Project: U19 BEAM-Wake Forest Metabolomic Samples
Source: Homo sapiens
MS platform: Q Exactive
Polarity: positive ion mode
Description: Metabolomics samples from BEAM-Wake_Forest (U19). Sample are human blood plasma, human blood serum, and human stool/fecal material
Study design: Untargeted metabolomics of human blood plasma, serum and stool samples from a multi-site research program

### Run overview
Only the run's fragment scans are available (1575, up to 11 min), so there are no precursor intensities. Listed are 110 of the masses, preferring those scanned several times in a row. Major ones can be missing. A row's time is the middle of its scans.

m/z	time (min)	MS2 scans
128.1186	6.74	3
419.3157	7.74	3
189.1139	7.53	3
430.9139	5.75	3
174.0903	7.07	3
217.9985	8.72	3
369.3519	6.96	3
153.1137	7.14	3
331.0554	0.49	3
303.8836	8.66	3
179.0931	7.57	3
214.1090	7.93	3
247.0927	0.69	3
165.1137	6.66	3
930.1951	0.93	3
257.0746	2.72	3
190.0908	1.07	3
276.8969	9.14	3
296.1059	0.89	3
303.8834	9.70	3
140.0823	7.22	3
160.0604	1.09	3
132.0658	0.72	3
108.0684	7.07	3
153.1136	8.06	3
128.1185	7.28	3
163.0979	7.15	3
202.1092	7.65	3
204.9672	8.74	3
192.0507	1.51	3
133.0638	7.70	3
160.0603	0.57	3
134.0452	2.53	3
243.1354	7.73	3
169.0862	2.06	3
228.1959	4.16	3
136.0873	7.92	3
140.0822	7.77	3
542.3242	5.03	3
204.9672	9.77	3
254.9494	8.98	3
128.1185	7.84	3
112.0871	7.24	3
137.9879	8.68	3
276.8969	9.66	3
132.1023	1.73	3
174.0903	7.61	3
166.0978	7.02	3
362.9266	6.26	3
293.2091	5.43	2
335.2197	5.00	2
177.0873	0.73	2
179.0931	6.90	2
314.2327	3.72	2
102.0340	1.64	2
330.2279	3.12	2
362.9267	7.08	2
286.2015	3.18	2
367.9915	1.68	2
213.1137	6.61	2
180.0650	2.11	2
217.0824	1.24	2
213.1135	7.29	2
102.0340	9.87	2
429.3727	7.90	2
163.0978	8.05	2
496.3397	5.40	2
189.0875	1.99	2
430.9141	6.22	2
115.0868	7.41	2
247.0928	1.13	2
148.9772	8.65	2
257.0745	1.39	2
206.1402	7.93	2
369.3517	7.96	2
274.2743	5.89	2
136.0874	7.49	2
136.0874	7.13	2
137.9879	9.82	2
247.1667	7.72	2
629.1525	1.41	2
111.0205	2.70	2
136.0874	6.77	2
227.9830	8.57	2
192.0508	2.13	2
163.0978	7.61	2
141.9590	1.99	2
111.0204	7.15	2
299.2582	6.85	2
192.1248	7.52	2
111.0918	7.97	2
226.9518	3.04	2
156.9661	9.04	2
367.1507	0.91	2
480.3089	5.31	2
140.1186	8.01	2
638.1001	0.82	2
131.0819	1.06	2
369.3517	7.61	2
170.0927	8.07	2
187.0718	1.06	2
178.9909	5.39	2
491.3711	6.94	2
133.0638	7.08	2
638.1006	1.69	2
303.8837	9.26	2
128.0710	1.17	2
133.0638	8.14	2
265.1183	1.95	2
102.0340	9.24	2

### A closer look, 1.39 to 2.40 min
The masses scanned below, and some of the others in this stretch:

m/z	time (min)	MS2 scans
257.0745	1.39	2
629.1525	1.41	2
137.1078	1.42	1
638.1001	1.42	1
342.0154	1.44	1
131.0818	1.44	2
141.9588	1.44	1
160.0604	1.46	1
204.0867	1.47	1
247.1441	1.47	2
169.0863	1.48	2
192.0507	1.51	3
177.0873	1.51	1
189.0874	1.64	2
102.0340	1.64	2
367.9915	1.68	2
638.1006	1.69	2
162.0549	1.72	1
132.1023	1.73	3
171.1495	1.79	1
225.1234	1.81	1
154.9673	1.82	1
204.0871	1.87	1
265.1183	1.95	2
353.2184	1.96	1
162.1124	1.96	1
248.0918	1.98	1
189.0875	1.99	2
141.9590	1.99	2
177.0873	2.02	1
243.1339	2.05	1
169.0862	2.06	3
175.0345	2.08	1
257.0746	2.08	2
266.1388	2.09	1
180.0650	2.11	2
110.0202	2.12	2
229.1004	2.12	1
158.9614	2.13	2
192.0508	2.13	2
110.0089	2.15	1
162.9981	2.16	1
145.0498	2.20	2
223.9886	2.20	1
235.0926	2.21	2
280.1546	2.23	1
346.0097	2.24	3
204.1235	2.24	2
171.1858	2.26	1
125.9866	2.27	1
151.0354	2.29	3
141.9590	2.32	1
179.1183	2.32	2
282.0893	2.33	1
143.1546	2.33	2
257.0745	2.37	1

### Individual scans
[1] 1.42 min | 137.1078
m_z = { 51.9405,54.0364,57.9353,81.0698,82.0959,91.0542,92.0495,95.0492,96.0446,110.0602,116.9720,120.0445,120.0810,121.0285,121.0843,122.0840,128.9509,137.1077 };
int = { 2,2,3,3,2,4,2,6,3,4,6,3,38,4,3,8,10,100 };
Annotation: Neutral losses: NH3 to 120.0810. Likely formula C8H12N2 ([M+H]+, ion C8H13N2+). This scan alone may not settle the call. Estimated probability 0.91.
Ranked candidates for C8H12N2 [M+H]+:
Cc1cc(N)c(N)cc1C, p=0.24
NCc1cccc(CN)c1, p=0.15
2,5-dimethyl-p-phenylenediamine, Cc1cc(N)c(C)cc1N, p=0.06
other, p=0.55

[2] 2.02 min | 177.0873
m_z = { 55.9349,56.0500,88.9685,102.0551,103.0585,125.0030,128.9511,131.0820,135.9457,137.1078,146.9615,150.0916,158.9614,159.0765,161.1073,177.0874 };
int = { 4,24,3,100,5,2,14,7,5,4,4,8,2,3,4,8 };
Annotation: Neutral losses: C2H5NO2 to 102.0551. [M+H]+ of C6H12N2O4; best candidate, uncertain: Ethylenediaminediacetic acid, O=C(O)CNCCNCC(=O)O. Estimated probability 0.65. Class: Carboxylic acids and derivatives. This scan alone may not settle the call.
Ranked candidates for C6H12N2O4 [M+H]+:
Ethylenediaminediacetic acid, O=C(O)CNCCNCC(=O)O, p=0.65
2-amino-4-(2-aminoacetyl)oxybutanoic acid, NCC(=O)OCCC(N)C(=O)O, p=0.04
other, p=0.31

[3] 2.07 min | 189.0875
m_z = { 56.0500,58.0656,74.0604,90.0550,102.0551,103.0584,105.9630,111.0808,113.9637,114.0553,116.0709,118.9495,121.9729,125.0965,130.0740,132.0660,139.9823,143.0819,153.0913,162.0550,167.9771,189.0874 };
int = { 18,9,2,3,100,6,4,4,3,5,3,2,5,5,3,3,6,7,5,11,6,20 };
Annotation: Ion formula probably C7H13N2O4+. May be an in-source fragment. Estimated probability 0.59.

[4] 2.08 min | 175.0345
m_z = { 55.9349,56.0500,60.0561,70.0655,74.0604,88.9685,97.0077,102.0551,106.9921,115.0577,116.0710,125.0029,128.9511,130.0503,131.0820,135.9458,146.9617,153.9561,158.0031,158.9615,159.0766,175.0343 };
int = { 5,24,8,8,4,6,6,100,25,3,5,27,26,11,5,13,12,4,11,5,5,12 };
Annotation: Likely inorganic or metal-containing ion. This scan alone may not settle the call. Estimated probability 0.78.

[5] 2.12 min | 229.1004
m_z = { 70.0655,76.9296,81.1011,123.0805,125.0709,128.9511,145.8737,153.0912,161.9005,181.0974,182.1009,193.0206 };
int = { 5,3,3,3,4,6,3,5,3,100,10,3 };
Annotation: Neutral losses: CH4S to 181.0974. Fragment formulas: 181.0974 C9H13N2O2+, 153.0912 C9H13O2+. [M+H]+ of C10H16N2O2S; a weak lead is cyclo(methionylpropyl), CSCCC1NC(=O)C2CCCN2C1=O or something close to it. Estimated probability 0.57.

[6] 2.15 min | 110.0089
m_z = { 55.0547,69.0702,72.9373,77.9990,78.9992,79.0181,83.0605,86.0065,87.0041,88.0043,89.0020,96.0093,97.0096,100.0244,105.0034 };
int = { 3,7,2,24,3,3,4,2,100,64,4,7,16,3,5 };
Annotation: Probably not a sample metabolite as such: magnesium adduct ion, MgC3H4NO2+. Estimated probability 0.94.

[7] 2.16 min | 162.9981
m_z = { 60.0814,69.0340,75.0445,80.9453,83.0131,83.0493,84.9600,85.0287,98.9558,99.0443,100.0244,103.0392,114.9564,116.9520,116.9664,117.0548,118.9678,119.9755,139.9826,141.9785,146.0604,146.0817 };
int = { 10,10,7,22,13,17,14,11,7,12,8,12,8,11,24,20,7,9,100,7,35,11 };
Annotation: Likely inorganic or metal-containing ion. This scan alone may not settle the call. Estimated probability 0.78.

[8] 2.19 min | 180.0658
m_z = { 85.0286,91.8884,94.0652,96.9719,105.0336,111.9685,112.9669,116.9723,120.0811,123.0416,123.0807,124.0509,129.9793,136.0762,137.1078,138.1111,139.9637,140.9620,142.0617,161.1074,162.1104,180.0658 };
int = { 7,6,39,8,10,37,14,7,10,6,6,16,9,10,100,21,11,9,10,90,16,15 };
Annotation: Neutral losses: CO2 to 136.0762, C3H2O3 to 94.0652. Composition C9H10NO3+; not identified further. This scan alone may not settle the call. Some main peaks are unassigned, so the spectrum may be mixed.

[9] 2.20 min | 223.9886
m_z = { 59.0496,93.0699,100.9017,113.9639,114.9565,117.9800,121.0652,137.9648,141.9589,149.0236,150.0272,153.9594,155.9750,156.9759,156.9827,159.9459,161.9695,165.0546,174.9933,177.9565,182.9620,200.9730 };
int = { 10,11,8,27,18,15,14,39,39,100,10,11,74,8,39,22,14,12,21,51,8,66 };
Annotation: Likely inorganic or metal-containing ion. Estimated probability 0.80.

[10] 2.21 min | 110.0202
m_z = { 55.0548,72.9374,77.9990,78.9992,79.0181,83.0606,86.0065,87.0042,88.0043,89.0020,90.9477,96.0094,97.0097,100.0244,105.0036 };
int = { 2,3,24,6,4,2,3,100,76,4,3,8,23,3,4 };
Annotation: Likely inorganic or metal-containing ion. Estimated probability 0.91.

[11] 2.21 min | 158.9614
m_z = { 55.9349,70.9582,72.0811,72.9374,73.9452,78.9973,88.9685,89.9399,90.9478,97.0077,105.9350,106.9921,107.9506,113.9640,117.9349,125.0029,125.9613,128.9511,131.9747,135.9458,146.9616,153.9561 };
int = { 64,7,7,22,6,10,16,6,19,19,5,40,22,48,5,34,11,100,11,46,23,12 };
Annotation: Likely salt cluster ion. Estimated probability 0.80.

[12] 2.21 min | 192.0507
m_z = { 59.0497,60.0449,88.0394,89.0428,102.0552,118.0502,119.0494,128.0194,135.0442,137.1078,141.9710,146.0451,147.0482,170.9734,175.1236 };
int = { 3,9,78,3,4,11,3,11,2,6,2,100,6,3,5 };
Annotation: Neutral losses: CH2O2 to 146.0451, C2H2O3 to 118.0502. [M+H]+ of C6H9NO6, probably Nitrilotriacetic acid, O=C(O)CN(CC(=O)O)CC(=O)O. Estimated probability 0.86. Class: Carboxylic acids and derivatives.
Ranked candidates for C6H9NO6 [M+H]+:
Nitrilotriacetic acid, O=C(O)CN(CC(=O)O)CC(=O)O, p=0.86
other, p=0.14

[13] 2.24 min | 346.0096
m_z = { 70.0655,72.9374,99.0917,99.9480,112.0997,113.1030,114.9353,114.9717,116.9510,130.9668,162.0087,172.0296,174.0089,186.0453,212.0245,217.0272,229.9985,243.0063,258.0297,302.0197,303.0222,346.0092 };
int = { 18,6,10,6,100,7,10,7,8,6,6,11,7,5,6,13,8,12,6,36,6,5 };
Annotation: Neutral losses: CO2 to 302.0197. Fragments with one fitting formula: 99.0917 C5H11N2+, 70.0655 C4H8N+. No formula scored well. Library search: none.

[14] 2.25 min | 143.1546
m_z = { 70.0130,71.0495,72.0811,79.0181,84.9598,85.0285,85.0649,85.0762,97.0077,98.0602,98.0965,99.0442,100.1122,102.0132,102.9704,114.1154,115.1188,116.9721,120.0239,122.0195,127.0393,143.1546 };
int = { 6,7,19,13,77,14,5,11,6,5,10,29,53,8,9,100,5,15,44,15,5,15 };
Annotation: Assigned ions: 100.1122 C6H14N+, 98.0965 C6H12N+, 85.0762 C4H9N2+, 72.0811 C4H10N+. Likely formula C8H18N2 ([M+H]+, ion C8H19N2+).

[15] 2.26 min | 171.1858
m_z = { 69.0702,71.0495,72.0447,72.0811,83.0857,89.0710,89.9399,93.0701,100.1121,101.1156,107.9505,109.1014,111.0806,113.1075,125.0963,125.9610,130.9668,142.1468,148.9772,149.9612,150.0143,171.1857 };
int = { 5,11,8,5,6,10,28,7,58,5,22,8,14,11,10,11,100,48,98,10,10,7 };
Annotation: Composition C10H23N2+; not identified further. This scan alone may not settle the call. Some main peaks are unassigned, so the spectrum may be mixed.

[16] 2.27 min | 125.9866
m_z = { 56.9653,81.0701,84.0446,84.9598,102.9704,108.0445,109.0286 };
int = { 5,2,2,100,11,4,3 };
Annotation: Probably not a sample metabolite as such: calcium adduct ion, CaC3H4NO2+. Estimated probability 0.65.

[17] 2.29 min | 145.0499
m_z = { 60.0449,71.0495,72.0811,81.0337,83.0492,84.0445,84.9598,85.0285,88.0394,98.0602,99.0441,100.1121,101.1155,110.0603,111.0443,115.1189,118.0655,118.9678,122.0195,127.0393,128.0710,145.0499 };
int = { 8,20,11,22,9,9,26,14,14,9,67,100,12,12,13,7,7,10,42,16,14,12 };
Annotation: Neutral losses: H2O to 127.0393, CH2O2 to 99.0441, CH2O2 + H2O to 81.0337, C2H2O3 to 71.0495. Assigned product ions: 99.0441 C5H7O2+, 81.0337 C5H5O+. Composition C6H9O4+; not identified further. Some main peaks are unassigned, so the spectrum may be mixed.

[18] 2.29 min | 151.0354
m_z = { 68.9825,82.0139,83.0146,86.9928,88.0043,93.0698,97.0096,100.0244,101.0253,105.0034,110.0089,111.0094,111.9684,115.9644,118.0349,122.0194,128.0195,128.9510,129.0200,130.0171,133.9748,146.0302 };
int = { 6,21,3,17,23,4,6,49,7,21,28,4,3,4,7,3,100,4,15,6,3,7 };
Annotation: Probably not a sample metabolite as such: magnesium adduct ion, MgC5H7N2O2+. Estimated probability 0.79.

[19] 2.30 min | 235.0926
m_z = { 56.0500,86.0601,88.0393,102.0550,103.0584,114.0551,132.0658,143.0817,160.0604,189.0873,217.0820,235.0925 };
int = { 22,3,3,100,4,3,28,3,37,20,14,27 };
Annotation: Neutral losses: H2O to 217.0820, CH2O2 to 189.0873, C2H5NO2 to 160.0604. Fragments: 160.0604 C6H10NO4+, 132.0658 C5H10NO3+, 102.0550 C4H8NO2+, 56.0500 C3H6N+. [M+H]+ of C8H14N2O6, probably Ethylenediaminetriacetic acid, O=C(O)CNCCN(CC(=O)O)CC(=O)O. Estimated probability 0.71. Class: Carboxylic acids and derivatives.
Ranked candidates for C8H14N2O6 [M+H]+:
Ethylenediaminetriacetic acid, O=C(O)CNCCN(CC(=O)O)CC(=O)O, p=0.71
other, p=0.29

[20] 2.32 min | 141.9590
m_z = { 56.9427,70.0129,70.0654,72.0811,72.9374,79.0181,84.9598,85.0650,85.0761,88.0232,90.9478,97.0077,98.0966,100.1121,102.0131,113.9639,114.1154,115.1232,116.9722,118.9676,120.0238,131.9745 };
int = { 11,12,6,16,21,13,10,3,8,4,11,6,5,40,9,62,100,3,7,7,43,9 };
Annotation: Probably not a sample metabolite as such: iron adduct ion, FeC3H4NO2+. Estimated probability 0.97.

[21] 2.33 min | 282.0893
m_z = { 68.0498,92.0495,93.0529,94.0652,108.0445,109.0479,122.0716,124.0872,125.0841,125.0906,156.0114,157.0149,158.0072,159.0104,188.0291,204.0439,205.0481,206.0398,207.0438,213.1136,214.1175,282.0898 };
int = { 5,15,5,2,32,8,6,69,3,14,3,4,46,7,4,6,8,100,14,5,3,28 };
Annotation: Fragments with one fitting formula: 124.0872 C6H10N3+, 122.0716 C6H8N3+, 108.0445 C6H6NO+, 92.0495 C6H6N+. No formula scored well. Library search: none.

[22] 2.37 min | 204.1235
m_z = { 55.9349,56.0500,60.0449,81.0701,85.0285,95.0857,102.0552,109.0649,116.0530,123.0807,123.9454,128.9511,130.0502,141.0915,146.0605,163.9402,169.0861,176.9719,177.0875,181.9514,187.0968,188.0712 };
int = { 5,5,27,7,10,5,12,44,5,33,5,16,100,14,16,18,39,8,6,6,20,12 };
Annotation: Neutral losses: NH3 to 187.0968, H2O + NH3 to 169.0861. Composition C9H18NO4+; not identified further. This scan alone may not settle the call. Estimated probability 0.96.

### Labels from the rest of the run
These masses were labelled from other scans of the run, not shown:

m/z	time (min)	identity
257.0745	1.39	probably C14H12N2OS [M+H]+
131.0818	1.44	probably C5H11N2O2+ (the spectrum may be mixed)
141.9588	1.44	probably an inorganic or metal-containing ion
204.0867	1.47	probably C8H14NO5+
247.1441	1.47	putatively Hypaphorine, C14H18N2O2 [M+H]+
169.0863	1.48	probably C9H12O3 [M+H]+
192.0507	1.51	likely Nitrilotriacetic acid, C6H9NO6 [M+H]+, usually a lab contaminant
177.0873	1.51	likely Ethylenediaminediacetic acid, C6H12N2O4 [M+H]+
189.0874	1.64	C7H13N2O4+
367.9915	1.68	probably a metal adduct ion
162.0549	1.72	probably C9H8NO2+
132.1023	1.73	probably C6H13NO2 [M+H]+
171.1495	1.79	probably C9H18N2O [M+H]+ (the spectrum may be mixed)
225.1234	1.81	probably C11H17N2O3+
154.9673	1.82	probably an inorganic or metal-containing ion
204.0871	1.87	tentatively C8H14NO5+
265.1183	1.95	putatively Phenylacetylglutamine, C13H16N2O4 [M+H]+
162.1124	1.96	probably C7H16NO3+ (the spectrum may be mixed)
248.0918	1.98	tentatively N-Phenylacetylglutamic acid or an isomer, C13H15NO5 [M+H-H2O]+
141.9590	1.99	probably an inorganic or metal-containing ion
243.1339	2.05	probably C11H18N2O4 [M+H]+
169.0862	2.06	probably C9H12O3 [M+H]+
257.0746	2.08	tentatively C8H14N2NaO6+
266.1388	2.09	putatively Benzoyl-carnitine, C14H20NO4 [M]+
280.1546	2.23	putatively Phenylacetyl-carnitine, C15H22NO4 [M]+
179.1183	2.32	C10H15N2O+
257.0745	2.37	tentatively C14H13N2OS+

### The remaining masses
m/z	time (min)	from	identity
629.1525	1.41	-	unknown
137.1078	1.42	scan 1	probably C8H12N2 [M+H]+
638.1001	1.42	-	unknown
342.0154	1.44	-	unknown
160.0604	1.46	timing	probably [M+H-NH3]+ of the molecule that gives 177.0873 (likely Ethylenediaminediacetic acid)
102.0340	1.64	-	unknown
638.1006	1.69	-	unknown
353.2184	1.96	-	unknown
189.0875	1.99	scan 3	tentatively C7H13N2O4+
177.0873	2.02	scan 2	tentatively Ethylenediaminediacetic acid, C6H12N2O4 [M+H]+
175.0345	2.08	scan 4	probably an inorganic or metal-containing ion
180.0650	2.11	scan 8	probably C9H10NO3+ (the spectrum may be mixed)
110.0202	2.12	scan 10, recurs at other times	probably an inorganic or metal-containing ion (perhaps background, or a peak's tail)
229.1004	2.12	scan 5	tentatively cyclo(methionylpropyl) or an isomer, C10H16N2O2S [M+H]+
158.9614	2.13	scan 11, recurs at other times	probably a salt cluster ion (perhaps background, or a peak's tail)
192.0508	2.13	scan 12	likely Nitrilotriacetic acid, C6H9NO6 [M+H]+, usually a lab contaminant
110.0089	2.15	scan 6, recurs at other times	probably a magnesium adduct ion (perhaps background, or a peak's tail)
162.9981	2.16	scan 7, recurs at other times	probably an inorganic or metal-containing ion (perhaps background, or a peak's tail)
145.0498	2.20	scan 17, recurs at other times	probably C6H9O4+ (the spectrum may be mixed) (perhaps background, or a peak's tail)
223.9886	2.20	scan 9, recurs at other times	probably an inorganic or metal-containing ion (perhaps background, or a peak's tail)
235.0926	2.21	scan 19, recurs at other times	likely Ethylenediaminetriacetic acid, C8H14N2O6 [M+H]+ (perhaps background, or a peak's tail)
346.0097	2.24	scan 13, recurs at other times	unknown (perhaps background, or a peak's tail)
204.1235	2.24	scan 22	probably C9H18NO4+
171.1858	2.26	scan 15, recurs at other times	probably C10H23N2+ (the spectrum may be mixed) (perhaps background, or a peak's tail)
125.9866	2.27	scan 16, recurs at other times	probably a calcium adduct ion (perhaps background, or a peak's tail)
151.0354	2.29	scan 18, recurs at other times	probably a magnesium adduct ion (perhaps background, or a peak's tail)
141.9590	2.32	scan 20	probably an iron adduct ion
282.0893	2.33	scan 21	unknown
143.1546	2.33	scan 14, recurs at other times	probably C8H18N2 [M+H]+ (perhaps background, or a peak's tail)

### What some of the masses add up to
- At 1.51 min, 2 masses probably come from one molecule, likely Ethylenediaminediacetic acid (C6H12N2O4): 177.0873 [M+H]+ and 160.0604 [M+H-NH3]+.